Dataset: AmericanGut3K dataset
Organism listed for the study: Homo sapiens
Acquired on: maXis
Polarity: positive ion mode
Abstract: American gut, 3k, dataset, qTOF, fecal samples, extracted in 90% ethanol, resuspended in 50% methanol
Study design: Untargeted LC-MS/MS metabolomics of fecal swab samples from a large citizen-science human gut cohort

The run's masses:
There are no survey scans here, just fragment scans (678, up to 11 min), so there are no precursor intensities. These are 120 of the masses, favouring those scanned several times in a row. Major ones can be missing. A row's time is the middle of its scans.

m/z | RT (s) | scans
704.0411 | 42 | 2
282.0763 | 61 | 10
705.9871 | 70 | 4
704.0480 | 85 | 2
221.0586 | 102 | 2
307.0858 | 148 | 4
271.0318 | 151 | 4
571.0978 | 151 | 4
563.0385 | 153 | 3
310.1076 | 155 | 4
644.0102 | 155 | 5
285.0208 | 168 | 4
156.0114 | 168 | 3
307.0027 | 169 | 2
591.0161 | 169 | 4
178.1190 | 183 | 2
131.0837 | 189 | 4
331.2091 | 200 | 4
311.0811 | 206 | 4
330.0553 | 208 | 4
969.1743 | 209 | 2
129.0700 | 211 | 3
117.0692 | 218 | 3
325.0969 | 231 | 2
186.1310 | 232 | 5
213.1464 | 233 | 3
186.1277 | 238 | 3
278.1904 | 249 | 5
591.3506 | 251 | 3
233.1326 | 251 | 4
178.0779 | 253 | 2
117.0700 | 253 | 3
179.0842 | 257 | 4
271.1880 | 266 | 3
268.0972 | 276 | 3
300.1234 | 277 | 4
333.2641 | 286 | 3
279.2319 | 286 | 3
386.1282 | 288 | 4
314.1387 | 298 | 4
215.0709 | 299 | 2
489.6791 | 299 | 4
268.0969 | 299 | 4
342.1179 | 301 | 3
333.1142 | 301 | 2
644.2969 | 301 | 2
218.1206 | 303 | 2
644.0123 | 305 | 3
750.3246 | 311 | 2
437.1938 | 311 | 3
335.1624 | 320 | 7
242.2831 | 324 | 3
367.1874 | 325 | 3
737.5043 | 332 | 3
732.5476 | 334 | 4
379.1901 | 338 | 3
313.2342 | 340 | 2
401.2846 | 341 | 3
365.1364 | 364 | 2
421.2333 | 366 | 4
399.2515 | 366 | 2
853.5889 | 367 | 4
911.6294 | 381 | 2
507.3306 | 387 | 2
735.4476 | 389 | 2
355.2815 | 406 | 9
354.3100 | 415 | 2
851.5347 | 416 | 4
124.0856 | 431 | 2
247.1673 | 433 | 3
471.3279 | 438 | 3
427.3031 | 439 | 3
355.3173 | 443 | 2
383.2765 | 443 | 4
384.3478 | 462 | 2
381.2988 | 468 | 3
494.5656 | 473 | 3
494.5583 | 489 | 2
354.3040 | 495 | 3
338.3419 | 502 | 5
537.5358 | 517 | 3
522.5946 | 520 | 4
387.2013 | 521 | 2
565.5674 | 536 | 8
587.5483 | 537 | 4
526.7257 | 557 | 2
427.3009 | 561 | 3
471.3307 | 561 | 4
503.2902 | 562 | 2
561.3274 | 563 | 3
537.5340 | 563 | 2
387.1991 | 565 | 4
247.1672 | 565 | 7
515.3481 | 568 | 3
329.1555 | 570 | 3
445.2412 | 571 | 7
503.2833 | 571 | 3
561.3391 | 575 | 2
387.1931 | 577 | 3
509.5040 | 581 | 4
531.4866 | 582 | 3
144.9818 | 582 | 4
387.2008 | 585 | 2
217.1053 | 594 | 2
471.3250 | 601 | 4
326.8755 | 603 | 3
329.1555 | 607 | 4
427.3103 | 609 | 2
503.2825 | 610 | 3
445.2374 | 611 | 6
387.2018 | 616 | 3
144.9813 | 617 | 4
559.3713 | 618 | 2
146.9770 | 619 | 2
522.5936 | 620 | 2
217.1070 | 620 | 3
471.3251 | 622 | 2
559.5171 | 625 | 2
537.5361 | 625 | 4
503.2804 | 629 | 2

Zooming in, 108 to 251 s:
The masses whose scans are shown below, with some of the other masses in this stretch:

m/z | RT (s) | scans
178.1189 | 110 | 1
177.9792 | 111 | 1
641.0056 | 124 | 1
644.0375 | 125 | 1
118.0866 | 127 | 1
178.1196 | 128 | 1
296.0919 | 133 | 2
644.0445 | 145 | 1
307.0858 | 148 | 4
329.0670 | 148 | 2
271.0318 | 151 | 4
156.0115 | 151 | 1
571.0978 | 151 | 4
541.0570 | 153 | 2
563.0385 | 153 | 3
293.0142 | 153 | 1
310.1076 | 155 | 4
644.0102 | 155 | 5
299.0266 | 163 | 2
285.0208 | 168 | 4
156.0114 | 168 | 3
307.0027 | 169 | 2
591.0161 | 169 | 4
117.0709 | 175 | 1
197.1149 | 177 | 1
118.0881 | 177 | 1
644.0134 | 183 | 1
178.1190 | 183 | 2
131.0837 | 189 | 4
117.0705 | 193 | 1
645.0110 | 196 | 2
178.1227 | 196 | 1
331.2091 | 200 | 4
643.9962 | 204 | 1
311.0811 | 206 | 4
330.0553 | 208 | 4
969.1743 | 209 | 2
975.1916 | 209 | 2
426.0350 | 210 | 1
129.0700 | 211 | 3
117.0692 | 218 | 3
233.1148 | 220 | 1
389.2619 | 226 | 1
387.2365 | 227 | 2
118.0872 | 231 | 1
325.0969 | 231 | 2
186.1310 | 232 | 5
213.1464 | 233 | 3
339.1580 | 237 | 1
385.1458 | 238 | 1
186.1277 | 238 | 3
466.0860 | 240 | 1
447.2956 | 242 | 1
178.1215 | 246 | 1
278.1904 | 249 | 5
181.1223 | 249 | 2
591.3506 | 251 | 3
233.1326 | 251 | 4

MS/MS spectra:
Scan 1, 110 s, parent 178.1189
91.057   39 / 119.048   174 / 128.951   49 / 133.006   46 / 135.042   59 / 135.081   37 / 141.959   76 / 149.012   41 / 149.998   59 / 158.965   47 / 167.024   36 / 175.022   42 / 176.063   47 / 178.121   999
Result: Tentative composition C9H17NNaO+. This scan alone may not settle the call.

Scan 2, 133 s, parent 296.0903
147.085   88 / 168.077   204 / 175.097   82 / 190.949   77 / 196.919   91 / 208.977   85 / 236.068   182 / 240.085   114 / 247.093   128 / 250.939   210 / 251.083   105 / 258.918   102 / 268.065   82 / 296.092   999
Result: Tentative composition C17H14NO4+. This scan alone may not settle the call.

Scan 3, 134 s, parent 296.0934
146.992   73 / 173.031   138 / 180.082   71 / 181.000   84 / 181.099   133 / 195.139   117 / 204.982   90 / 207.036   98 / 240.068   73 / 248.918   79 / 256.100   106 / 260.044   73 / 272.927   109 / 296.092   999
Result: Tentative composition C17H14NO4+. This scan alone may not settle the call.

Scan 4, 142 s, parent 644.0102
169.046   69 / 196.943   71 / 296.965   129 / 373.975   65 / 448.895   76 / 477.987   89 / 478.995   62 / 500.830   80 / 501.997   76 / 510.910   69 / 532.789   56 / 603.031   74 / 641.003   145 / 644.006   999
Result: No formula scored well. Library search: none.

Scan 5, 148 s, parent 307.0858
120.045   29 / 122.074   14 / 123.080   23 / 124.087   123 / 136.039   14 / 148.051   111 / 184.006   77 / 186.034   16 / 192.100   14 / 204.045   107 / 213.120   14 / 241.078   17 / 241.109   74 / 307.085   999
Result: Tentatively Cc1cc(C)nc(NS(=O)(=O)c2ccc(NC=O)cc2)n1 (C13H14N4O3S, [M+H]+).
Fragment ions:
m/z 307.085 C13H15N4O3S+ (precursor)
m/z 241.109 C13H13N4O+ loss of H2O2S
m/z 204.045 C9H8N4S+•
m/z 192.100 C9H12N4O+•
m/z 186.034 C6H8N3O2S+ loss of C7H7NO
m/z 184.006 C7H6NO3S+ loss of C6H9N3
m/z 148.051 C7H6N3O+ loss of C6H9NO2S
m/z 136.039 C7H6NO2+ loss of C6H9N3OS
m/z 124.087 C6H10N3+ loss of C7H5NO3S
m/z 123.080 C8H11O+ loss of C5H4N4O2S
m/z 120.045 C7H6NO+ loss of C6H9N3O2S
Structure candidates for C13H14N4O3S [M+H]+, most likely first:
Cc1cc(C)nc(NS(=O)(=O)c2ccc(NC=O)cc2)n1, p=0.69
other, p=0.31

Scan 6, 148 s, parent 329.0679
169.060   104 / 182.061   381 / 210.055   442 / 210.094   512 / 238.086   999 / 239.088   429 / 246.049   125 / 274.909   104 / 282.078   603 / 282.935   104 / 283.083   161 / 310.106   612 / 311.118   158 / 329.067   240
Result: Comes out with scan 5, and together they fit one molecule, C13H14N4O3S, as [M+H]+ there and [M+Na]+ here. That would make the ion C13H14N4NaO3S+.

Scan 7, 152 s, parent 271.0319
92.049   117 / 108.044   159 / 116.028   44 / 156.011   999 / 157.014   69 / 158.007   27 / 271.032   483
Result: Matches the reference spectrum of sulfamethizole. Formula C9H10N4O2S2, ion [M+H]+, structure Cc1nnc(NS(=O)(=O)c2ccc(N)cc2)s1. (Benzenoids / Benzene and substituted derivatives).
Fragment ions:
m/z 271.032 C9H11N4O2S2+ (precursor)
m/z 156.011 C6H6NO2S+ from *S(=O)(=O)c1ccc(N)cc1
m/z 116.028 C3H6N3S+ loss of C6H5NO2S
m/z 108.044 C6H6NO+ loss of C3H5N3OS2
m/z 92.049 C6H6N+ from *c1ccc(N)cc1

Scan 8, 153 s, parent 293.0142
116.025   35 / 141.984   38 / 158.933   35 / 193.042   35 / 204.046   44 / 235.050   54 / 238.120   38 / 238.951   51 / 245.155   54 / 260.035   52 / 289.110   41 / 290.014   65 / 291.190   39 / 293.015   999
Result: Comes out with scan 7, and the two masses fit one molecule, C9H10N4O2S2, as [M+H]+ there and [M+Na]+ here. The ion is then C9H10N4NaO2S2+.

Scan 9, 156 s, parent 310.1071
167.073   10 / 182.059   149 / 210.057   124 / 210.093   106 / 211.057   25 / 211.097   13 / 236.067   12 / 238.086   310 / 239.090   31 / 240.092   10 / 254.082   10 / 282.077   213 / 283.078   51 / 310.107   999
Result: Tentative composition C18H16NO4+. This scan alone may not settle the call.
Fragment ions:
m/z 310.107 C18H16NO4+ (precursor)
m/z 282.077 C16H12NO4+ loss of C2H4
m/z 238.086 C15H12NO2+ loss of C3H4O2
m/z 182.059 C12H8NO+ loss of C6H8O3

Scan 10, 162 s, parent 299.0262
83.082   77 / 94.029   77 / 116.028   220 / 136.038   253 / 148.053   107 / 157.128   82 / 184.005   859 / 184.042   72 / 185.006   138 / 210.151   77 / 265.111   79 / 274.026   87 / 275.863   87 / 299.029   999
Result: Low-mass fragments fit 94.029 C5H4NO+. Candidate ion formulas, none certain: C10H11N4O3S2+ 0.27. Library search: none.

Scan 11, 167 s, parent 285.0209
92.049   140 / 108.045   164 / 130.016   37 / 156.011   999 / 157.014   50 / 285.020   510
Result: [M+H]+ of Sulfachloropyridazine (C10H9ClN4O2S); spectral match. c1cc(S(=O)(=O)Nc2ccc(Cl)nn2)ccc1N The isomer Sulfaclozine (Nc1ccc(S(=O)(=O)Nc2cncc(Cl)n2)cc1) fits about as well. Compound class: Benzene and substituted derivatives.
Fragment ions:
m/z 285.020 C10H10ClN4O2S+ (precursor)
m/z 156.011 C6H6NO2S+ loss of C4H4ClN3
m/z 130.016 C4H5ClN3+ loss of C6H5NO2S
m/z 108.045 C6H6NO+ loss of C4H4ClN3OS
m/z 92.049 C6H6N+ loss of C4H4ClN3O2S

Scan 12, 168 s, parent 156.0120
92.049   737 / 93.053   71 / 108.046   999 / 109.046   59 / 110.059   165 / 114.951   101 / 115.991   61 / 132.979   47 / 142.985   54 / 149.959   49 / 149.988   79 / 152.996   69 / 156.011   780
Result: Tentative composition C6H6NO2S+. This scan alone may not settle the call.

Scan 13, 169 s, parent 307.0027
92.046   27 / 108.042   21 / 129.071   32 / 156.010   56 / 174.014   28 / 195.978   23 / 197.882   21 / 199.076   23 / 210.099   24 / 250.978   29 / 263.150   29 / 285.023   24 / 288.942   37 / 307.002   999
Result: Elutes with scan 11, and together they fit one molecule, C10H9ClN4O2S, as [M+H]+ there and [M+Na]+ here. [M+Na]+ of C10H9ClN4O2S; a weak lead is Sulfachloropyridazine, Nc1ccc(S(=O)(=O)Nc2ccc(Cl)nn2)cc1 or something close to it.

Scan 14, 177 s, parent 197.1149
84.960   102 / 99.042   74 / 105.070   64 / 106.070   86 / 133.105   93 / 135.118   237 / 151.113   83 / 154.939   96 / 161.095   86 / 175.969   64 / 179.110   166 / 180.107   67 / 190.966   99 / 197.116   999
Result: Neutral losses: 2 H2O to 161.095. No formula scored well. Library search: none.

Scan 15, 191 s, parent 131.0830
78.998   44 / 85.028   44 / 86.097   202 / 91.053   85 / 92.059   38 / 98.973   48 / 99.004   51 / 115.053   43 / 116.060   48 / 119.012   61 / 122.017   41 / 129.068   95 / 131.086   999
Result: Low-mass fragments fit 85.028 C4H5O2+. No formula scored well. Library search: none.

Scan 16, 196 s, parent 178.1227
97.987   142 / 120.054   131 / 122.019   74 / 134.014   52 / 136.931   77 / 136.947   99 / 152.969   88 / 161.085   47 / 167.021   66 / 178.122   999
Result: Tentative composition C11H16NO+.

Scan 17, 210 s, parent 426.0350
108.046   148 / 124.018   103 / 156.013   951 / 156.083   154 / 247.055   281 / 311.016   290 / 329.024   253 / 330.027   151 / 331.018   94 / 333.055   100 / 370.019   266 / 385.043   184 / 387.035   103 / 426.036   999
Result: Likely formula C15H15N5O4S3 ([M+H]+, ion C15H16N5O4S3+). This scan alone may not settle the call.
Fragment ions:
m/z 426.036 C15H16N5O4S3+ (precursor)
m/z 370.019 C13H14N4O3S3+•
m/z 329.024 C10H11N5O4S2+•
Structure candidates for C15H15N5O4S3 [M+H]+, most likely first:
Cc1nnc(NS(=O)(=O)c2ccc(NS(=O)(=O)c3ccc(N)cc3)cc2)s1 (in silico), p=0.16
other, p=0.84

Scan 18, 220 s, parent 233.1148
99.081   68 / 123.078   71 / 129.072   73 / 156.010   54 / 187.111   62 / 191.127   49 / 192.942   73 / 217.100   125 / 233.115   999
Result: Tentative composition C12H18NaO3+.

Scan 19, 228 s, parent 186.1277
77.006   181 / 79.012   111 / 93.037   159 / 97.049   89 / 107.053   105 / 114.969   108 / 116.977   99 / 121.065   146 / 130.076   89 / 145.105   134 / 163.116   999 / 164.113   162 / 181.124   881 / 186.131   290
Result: No formula scored well. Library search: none.

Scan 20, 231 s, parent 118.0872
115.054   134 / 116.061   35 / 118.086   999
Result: Tentative composition C5H12NO2+.

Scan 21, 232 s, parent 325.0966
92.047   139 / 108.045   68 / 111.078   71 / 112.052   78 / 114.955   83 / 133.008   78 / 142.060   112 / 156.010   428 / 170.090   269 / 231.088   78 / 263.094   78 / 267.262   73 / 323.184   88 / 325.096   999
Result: Likely formula C13H16N4O4S ([M+H]+, ion C13H17N4O4S+).

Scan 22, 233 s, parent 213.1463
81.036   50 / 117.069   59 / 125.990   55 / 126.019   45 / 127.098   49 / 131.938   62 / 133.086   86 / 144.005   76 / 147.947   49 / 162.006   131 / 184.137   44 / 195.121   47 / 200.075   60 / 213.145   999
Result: No formula scored well. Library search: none.

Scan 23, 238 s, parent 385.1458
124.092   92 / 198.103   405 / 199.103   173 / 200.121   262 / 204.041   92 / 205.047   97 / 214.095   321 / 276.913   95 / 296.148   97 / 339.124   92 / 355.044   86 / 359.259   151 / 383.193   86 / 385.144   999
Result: Tentative composition C18H21N6O2S+. This scan alone may not settle the call.

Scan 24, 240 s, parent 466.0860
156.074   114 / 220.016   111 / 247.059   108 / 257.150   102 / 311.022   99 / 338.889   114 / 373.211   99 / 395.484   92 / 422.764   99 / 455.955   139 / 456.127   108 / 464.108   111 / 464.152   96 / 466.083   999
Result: Tentative composition C18H20N5O6S2+. This scan alone may not settle the call.

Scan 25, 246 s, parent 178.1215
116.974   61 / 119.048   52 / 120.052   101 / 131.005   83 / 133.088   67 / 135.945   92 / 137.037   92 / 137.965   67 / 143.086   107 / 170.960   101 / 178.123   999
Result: Tentative composition C11H16NO+. This scan alone may not settle the call.

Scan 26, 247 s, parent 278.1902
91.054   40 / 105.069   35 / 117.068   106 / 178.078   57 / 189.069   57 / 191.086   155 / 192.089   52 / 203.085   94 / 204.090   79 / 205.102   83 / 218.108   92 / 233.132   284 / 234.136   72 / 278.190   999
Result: Tentative composition C20H24N+. This scan alone may not settle the call.
Fragment ions:
m/z 278.190 C20H24N+ (precursor)
m/z 233.132 C18H17+ loss of C2H7N
m/z 218.108 C17H14+•
m/z 191.086 C15H11+ loss of C5H13N
m/z 178.078 C14H10+•
m/z 105.069 C8H9+ loss of C12H15N
m/z 91.054 C7H7+ loss of C13H17N

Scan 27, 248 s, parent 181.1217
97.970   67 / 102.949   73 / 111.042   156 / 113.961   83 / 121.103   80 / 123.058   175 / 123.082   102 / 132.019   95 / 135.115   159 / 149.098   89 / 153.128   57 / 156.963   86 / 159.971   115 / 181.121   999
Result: Tentative composition C11H17O2+.

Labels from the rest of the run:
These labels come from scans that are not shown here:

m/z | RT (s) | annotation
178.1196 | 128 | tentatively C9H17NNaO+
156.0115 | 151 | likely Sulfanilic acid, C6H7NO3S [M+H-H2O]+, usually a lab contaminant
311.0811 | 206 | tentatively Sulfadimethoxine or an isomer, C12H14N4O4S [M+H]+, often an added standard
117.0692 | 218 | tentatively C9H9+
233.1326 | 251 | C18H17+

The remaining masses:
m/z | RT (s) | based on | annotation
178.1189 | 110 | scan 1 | tentatively C9H17NNaO+
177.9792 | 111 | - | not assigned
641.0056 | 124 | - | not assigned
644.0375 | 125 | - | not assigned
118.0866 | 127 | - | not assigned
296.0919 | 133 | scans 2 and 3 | tentatively C17H14NO4+
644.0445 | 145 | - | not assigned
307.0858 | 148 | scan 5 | tentatively Cc1cc(C)nc(NS(=O)(=O)c2ccc(NC=O)cc2)n1, C13H14N4O3S [M+H]+
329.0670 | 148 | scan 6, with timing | probably [M+Na]+ of the molecule that gives 307.0858 (tentatively Cc1cc(C)nc(NS(=O)(=O)c2ccc(NC=O)cc2)n1)
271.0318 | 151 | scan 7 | putatively sulfamethizole, C9H10N4O2S2 [M+H]+, often an added standard
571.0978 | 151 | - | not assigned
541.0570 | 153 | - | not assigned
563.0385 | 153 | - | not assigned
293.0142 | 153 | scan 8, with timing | probably [M+Na]+ of the molecule that gives 271.0318 (putatively sulfamethizole), often an added standard
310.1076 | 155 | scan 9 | tentatively C18H16NO4+
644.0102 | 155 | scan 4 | not assigned
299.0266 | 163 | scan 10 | not assigned
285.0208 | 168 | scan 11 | putatively Sulfachloropyridazine or an isomer, C10H9ClN4O2S [M+H]+, often an added standard
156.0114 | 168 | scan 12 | tentatively C6H6NO2S+
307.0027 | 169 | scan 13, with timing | probably [M+Na]+ of the molecule that gives 285.0208 (putatively Sulfachloropyridazine or an isomer), often an added standard
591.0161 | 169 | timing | probably [2M+Na]+ of the molecule that gives 285.0208 (putatively Sulfachloropyridazine or an isomer), often an added standard
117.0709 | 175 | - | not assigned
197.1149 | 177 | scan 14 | not assigned
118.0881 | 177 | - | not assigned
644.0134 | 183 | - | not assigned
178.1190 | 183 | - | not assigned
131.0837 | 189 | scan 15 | not assigned
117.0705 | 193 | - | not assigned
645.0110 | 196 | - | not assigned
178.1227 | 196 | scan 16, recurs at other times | tentatively C11H16NO+ (perhaps background, or a peak's tail)
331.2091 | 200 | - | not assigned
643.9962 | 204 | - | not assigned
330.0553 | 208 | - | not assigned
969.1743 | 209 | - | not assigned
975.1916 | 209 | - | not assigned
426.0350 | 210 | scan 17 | probably C15H15N5O4S3 [M+H]+
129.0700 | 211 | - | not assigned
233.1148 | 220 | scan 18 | tentatively C12H18NaO3+
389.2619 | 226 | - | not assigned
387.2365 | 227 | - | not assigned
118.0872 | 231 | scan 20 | tentatively C5H12NO2+
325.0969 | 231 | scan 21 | probably C13H16N4O4S [M+H]+
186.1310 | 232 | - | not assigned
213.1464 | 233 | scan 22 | not assigned
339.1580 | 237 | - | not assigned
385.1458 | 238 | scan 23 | tentatively C18H21N6O2S+
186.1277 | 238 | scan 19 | not assigned
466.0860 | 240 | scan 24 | tentatively C18H20N5O6S2+
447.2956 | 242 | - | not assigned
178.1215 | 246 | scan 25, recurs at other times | tentatively C11H16NO+ (perhaps background, or a peak's tail)
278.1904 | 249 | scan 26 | tentatively C20H24N+
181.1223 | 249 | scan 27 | tentatively C11H17O2+
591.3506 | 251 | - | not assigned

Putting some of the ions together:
- At 148 s, 2 masses probably come from one molecule, tentatively Cc1cc(C)nc(NS(=O)(=O)c2ccc(NC=O)cc2)n1 (C13H14N4O3S): 307.0858 [M+H]+ and 329.0670 [M+Na]+.
- At 151 s, 2 masses probably come from one molecule, putatively sulfamethizole (C9H10N4O2S2), often an added standard: 271.0318 [M+H]+ and 293.0142 [M+Na]+.
- At 168 s, 3 masses probably come from one molecule, putatively Sulfachloropyridazine or an isomer (C10H9ClN4O2S), often an added standard: 285.0208 [M+H]+, 307.0027 [M+Na]+ and 591.0161 [2M+Na]+.